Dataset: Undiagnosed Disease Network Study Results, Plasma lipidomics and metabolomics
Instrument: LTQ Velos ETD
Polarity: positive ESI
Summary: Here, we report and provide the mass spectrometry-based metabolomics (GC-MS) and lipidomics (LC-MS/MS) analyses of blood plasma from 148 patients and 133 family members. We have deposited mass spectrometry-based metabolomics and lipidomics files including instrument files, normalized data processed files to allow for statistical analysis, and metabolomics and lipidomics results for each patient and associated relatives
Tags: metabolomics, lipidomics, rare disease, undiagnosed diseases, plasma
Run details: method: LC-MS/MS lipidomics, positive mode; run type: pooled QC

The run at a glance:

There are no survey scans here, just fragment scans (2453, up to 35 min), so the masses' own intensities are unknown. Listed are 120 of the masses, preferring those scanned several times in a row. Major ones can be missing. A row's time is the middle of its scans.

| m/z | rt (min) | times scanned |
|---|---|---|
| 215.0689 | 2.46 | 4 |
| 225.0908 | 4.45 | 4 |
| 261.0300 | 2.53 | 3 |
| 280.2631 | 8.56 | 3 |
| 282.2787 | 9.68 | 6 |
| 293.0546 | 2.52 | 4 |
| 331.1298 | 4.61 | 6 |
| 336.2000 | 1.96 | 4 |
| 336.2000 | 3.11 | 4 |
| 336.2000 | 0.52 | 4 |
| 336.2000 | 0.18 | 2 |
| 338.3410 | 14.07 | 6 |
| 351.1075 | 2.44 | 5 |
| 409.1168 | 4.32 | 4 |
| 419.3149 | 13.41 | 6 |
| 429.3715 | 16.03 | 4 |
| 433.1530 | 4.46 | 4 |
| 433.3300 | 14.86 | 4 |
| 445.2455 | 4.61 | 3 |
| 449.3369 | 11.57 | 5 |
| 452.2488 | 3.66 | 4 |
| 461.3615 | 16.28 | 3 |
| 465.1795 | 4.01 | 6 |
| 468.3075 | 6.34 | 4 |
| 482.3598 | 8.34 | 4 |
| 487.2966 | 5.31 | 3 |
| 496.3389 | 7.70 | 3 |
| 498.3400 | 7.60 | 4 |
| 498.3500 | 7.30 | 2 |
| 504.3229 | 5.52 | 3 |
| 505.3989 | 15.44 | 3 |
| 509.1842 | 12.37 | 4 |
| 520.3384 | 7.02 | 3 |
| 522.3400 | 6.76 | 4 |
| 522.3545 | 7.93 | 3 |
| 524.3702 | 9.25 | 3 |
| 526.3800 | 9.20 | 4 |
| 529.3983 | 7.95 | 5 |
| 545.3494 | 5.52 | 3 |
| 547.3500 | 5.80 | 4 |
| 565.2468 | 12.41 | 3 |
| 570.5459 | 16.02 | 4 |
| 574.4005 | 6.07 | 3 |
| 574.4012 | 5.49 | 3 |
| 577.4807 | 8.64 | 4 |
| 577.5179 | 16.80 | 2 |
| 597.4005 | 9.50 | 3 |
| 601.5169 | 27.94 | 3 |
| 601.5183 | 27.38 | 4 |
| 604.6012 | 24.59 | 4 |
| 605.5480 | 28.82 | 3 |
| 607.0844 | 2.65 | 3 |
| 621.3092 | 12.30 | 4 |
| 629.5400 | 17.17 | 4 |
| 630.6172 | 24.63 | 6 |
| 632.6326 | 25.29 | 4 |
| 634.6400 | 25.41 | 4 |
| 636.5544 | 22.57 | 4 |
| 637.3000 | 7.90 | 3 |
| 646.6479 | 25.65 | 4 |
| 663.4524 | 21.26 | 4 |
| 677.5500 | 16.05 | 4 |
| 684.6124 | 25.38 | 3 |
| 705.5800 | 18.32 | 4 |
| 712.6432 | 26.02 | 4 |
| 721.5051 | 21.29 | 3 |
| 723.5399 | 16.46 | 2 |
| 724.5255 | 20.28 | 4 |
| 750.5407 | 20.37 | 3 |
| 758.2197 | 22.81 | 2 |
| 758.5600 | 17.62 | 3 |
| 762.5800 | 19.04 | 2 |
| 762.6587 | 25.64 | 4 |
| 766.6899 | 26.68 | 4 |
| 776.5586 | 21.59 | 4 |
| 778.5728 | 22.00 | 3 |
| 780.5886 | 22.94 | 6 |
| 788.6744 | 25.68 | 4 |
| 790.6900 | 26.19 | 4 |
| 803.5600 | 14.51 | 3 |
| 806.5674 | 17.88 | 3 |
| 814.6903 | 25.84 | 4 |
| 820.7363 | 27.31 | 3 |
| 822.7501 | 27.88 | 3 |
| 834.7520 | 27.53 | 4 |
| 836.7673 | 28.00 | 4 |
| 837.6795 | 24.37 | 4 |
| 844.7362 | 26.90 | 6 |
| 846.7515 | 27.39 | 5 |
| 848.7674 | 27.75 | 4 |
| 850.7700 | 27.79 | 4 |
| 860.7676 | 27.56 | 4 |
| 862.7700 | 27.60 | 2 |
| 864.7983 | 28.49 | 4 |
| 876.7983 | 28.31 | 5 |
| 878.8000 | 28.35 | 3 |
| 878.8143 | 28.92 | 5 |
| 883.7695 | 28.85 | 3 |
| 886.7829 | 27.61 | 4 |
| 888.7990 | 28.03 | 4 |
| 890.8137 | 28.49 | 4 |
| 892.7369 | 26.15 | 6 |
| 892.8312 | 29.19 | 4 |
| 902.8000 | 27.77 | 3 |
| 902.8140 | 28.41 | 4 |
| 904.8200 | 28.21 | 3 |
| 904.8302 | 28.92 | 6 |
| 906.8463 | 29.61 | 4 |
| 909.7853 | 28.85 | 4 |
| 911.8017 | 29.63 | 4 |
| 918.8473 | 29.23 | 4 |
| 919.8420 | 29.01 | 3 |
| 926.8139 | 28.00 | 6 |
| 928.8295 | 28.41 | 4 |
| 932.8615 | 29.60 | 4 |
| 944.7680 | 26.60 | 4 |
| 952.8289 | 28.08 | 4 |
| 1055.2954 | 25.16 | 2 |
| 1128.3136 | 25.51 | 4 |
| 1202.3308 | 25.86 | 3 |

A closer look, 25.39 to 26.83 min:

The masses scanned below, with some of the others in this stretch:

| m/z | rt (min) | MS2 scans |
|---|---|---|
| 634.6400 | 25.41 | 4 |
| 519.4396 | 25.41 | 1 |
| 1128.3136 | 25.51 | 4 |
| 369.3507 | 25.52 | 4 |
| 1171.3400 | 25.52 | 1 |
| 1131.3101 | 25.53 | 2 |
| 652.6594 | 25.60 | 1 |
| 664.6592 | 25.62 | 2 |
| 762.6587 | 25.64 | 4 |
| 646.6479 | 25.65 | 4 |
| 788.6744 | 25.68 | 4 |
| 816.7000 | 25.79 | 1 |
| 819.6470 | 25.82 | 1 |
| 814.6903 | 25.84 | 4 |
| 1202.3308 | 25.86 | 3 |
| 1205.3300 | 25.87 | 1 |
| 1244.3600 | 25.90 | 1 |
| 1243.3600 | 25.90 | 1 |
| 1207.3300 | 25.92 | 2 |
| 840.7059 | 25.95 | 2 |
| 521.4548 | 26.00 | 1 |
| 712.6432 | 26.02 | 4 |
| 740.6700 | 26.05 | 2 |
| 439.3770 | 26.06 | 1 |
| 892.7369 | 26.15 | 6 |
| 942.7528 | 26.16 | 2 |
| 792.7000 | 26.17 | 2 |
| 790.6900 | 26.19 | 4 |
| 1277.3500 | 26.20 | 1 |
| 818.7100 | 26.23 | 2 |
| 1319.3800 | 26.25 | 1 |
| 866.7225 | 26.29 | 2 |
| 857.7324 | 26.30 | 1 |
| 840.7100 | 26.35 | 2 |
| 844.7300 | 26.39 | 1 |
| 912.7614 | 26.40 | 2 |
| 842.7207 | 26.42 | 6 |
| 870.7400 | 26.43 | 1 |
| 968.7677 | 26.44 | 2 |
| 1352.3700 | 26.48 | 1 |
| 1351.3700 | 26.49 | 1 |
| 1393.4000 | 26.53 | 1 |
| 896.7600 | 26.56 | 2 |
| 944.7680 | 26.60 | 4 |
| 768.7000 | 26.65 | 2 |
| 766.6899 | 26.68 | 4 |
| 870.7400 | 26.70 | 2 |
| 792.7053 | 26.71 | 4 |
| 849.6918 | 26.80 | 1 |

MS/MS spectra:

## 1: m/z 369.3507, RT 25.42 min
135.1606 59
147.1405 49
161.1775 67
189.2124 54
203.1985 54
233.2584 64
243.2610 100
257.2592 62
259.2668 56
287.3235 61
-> Composition C27H45+; not identified further. A better scan would help confirm this. Much of the strong signal is not assigned to this ion.

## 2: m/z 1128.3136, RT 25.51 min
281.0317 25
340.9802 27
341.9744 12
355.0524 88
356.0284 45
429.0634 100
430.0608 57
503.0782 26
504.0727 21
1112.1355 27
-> Likely siloxane background ion. A better scan would help confirm this.

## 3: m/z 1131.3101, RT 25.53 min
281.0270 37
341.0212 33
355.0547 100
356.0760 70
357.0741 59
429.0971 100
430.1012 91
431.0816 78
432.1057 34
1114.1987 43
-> Likely siloxane background ion. A better scan would help confirm this.

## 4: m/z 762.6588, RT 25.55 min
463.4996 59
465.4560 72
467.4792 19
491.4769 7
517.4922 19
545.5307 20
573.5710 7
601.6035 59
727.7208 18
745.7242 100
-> Composition C47H88NO6+; not identified further. A better scan would help confirm this.

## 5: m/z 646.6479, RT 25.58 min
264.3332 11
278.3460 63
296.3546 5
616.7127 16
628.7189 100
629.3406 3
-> Composition C43H84NO2+; not identified further. A better scan would help confirm this. Much of the strong signal is not assigned to this ion.

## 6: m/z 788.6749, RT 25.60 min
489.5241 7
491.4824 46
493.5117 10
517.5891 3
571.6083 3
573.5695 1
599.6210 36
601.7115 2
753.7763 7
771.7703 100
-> Best ion formula, uncertain: C49H90NO6+. A better scan would help confirm this. Much of the strong signal is not assigned to this ion.

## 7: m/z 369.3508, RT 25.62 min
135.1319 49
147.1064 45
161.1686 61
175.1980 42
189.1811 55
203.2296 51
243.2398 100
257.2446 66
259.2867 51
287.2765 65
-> Composition C27H45+; not identified further. A better scan would help confirm this. Much of the strong signal is not assigned to this ion.

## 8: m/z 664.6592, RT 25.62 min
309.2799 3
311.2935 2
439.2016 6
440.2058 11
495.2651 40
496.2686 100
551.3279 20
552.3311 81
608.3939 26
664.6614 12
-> Best ion formula, uncertain: C43H86NO3+. Much of the strong signal is not assigned to this ion.

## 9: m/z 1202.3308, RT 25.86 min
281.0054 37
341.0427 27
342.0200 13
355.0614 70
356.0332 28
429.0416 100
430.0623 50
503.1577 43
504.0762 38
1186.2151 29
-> Likely siloxane background ion. A better scan would help confirm this.

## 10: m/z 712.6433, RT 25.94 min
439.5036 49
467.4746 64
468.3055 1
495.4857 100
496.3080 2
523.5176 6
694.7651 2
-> Composition C43H86NO6+; not identified further. A better scan would help confirm this. Much of the strong signal is not assigned to this ion.

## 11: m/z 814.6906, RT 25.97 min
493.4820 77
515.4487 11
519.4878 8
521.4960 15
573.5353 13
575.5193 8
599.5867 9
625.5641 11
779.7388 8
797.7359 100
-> Best ion formula, uncertain: C51H92NO6+.

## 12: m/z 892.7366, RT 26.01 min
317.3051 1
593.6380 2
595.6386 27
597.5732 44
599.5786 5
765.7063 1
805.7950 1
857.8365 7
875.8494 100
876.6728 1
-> Best ion formula, uncertain: C57H98NO6+. A better scan would help confirm this. Much of the strong signal is not assigned to this ion.

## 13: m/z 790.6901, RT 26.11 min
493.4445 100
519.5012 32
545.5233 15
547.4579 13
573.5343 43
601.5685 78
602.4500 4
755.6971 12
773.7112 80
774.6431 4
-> Composition C49H92NO6+; not identified further. A better scan would help confirm this.

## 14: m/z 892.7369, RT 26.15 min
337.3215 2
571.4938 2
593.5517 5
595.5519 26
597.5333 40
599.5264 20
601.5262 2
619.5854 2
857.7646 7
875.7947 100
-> Best ion formula, uncertain: C57H98NO6+. Much of the strong signal is not assigned to this ion.

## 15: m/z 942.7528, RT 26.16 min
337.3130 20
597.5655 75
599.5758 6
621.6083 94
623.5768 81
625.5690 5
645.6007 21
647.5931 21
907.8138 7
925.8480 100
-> Best ion formula, uncertain: C61H100NO6+. A better scan would help confirm this.

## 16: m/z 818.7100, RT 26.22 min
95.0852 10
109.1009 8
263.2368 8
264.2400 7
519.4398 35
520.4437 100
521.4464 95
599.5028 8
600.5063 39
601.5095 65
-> Fragments with one fitting formula: 109.1009 C8H13+, 95.0852 C7H11+. Formula: undetermined. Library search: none.

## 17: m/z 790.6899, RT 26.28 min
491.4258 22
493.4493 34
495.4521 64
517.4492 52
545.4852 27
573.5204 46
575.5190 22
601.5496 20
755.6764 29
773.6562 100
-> Composition C49H92NO6+; not identified further. A better scan would help confirm this.

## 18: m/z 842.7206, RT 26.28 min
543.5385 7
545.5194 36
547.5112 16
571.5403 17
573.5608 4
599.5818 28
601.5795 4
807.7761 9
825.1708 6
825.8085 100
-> Composition C53H96NO6+; not identified further. A better scan would help confirm this. Much of the strong signal is not assigned to this ion.

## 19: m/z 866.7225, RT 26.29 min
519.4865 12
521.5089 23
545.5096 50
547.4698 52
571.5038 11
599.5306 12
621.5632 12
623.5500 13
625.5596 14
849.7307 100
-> Composition C55H96NO6+; not identified further.

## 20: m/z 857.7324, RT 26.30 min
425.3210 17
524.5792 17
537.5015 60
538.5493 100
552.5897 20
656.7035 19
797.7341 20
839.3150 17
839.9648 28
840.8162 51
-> Best ion formula, uncertain: C53H97N2O6+. This ion alone may not settle the call.

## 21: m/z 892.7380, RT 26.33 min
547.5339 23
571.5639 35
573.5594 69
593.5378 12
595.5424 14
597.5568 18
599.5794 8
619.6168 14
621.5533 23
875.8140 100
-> Composition C57H98NO6+; not identified further. Likely class: Glycerolipids. A better scan would help confirm this.
Annotated peaks: m/z 619.6168 C45H79+; m/z 597.5568 C41H73O2+; m/z 595.5424 C41H71O2+; m/z 573.5594 C39H73O2+; m/z 571.5639 C36H75O4+

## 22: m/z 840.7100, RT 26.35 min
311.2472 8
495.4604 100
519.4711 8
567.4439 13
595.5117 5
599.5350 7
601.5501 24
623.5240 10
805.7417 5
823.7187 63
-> Best ion formula, uncertain: C53H94NO6+. A better scan would help confirm this.

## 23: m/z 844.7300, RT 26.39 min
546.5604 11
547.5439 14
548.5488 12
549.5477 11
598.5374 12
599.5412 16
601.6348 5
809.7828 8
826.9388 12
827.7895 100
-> Best ion formula, uncertain: C53H96NO6+. What was isolated is the M+2 isotope of that ion.

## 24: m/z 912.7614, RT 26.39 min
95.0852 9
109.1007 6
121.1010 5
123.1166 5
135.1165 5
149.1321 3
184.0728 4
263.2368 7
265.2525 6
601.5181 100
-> Best ion formula, uncertain: C57H102NO7+.
Annotated peaks: m/z 601.5181 C39H69O4+; m/z 265.2525 C18H33O+; m/z 263.2368 C18H31O+; m/z 135.1165 C10H15+; m/z 123.1166 C9H15+; m/z 121.1010 C9H13+; m/z 109.1007 C8H13+; m/z 95.0852 C7H11+

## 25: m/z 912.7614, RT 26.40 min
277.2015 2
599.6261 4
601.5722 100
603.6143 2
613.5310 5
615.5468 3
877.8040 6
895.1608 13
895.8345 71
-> Best ion formula, uncertain: C57H102NO7+.
Annotated peaks: m/z 601.5722 C44H73+

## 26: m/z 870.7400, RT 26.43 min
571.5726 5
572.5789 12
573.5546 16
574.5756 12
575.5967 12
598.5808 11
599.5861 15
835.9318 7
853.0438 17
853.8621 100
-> Best ion formula, uncertain: C55H98NO6+. What was isolated is the M+2 isotope of that ion.

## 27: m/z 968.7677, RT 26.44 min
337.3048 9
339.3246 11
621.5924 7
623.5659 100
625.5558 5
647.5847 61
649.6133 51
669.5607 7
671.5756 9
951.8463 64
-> Best ion formula, uncertain: C63H102NO6+. Likely class: Glycerolipids.
Annotated peaks: m/z 671.5756 C47H75O2+; m/z 669.5607 C47H73O2+; m/z 649.6133 C42H81O4+; m/z 647.5847 C41H77NO4+•; m/z 625.5558 C42H73O3+; m/z 623.5659 C42H73NO2+•; m/z 339.3246 C22H43O2+

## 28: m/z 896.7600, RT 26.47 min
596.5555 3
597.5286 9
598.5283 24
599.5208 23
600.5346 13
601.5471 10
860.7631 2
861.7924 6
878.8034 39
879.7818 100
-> Best ion formula, uncertain: C57H100NO6+. What was isolated is the M+2 isotope of that ion.

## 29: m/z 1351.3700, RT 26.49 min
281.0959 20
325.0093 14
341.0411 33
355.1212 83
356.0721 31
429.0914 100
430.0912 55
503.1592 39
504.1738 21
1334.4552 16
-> Likely siloxane background ion. A better scan would help confirm this.

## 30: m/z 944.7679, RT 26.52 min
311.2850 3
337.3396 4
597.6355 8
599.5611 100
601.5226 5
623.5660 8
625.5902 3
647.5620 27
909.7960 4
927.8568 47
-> Best ion formula, uncertain: C61H102NO6+.
Annotated peaks: m/z 647.5620 C41H75O5+; m/z 599.5611 C37H75O5+; m/z 597.6355 C43H81+

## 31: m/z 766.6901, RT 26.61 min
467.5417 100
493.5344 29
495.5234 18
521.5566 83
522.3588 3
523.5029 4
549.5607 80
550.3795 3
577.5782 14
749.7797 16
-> Best ion formula, uncertain: C47H92NO6+. A better scan would help confirm this.

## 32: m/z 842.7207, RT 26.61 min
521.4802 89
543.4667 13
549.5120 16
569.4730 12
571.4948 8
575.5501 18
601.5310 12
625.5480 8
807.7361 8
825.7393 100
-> Best ion formula, uncertain: C53H96NO6+.

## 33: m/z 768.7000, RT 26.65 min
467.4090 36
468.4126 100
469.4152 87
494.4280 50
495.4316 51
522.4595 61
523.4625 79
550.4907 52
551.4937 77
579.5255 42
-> Best ion formula, uncertain: C47H92NO6+. What was isolated is the M+2 isotope of that ion.

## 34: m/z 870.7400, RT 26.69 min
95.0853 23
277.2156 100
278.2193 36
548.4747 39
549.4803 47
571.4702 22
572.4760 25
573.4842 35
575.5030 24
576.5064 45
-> Best ion formula, uncertain: C55H98NO6+.

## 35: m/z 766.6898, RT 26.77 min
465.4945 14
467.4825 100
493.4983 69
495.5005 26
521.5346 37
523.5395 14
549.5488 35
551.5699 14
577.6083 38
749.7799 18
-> Best ion formula, uncertain: C47H92NO6+.
Annotated peaks: m/z 493.4983 C33H65O2+; m/z 467.4825 C31H63O2+

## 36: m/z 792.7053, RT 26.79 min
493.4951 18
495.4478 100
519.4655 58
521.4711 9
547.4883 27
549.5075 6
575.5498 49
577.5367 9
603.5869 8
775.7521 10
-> Composition C49H94NO6+; not identified further. A better scan would help confirm this.

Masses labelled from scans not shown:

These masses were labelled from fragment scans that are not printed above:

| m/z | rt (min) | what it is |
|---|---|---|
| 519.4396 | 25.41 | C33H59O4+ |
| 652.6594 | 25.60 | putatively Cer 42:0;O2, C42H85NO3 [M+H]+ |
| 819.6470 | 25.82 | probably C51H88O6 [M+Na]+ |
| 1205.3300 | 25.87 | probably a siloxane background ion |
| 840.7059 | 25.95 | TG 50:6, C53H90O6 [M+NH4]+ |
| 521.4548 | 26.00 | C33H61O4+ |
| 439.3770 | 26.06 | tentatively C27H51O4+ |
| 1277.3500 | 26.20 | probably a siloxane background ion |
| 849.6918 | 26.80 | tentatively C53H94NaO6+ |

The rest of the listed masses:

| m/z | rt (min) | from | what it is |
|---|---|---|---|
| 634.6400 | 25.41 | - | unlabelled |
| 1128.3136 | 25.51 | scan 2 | probably a siloxane background ion |
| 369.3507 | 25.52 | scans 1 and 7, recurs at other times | probably C27H45+ (the spectrum may be mixed) (perhaps background, or a peak's tail) |
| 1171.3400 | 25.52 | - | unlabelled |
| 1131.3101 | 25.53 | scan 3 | probably a siloxane background ion |
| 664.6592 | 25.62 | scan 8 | tentatively C43H86NO3+ (the spectrum may be mixed) |
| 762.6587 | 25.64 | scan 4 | probably C47H88NO6+ |
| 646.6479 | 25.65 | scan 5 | probably C43H84NO2+ (the spectrum may be mixed) |
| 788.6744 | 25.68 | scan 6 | tentatively C49H90NO6+ (the spectrum may be mixed) |
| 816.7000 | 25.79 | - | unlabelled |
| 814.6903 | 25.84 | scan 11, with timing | probably [M+NH4]+ of the molecule that gives 819.6470 (C51H88O6) |
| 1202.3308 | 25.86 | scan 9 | probably a siloxane background ion |
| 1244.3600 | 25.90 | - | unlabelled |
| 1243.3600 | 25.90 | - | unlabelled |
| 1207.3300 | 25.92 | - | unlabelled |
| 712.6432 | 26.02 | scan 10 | probably C43H86NO6+ (the spectrum may be mixed) |
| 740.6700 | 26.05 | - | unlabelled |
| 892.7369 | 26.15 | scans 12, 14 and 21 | tentatively C57H98NO6+ (the spectrum may be mixed) |
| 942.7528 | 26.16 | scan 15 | tentatively C61H100NO6+ |
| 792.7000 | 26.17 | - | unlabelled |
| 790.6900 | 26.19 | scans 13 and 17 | probably C49H92NO6+ |
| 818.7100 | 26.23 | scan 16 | unlabelled |
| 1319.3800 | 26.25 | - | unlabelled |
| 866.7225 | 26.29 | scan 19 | probably C55H96NO6+ |
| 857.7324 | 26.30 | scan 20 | tentatively C53H97N2O6+ |
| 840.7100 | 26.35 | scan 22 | tentatively C53H94NO6+ |
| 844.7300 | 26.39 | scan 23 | perhaps an isotope peak of C53H96NO6+ |
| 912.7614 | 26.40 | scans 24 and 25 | tentatively C57H102NO7+ |
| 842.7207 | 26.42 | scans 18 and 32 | probably C53H96NO6+ (the spectrum may be mixed) |
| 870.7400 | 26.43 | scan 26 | perhaps an isotope peak of C55H98NO6+ |
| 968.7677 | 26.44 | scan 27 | tentatively C63H102NO6+ |
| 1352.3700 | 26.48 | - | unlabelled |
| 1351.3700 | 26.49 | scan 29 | probably a siloxane background ion |
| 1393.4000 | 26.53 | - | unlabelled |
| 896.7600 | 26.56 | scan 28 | perhaps an isotope peak of C57H100NO6+ |
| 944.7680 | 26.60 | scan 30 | tentatively C61H102NO6+ |
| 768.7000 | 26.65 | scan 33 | perhaps an isotope peak of C47H92NO6+ |
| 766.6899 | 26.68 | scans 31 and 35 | tentatively C47H92NO6+ |
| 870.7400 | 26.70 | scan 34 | perhaps an isotope peak of C55H98NO6+ |
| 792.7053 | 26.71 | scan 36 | probably C49H94NO6+ |

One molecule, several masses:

- At 25.82 min, 2 masses probably come from one molecule, C51H88O6: 819.6470 [M+Na]+ and 814.6903 [M+NH4]+.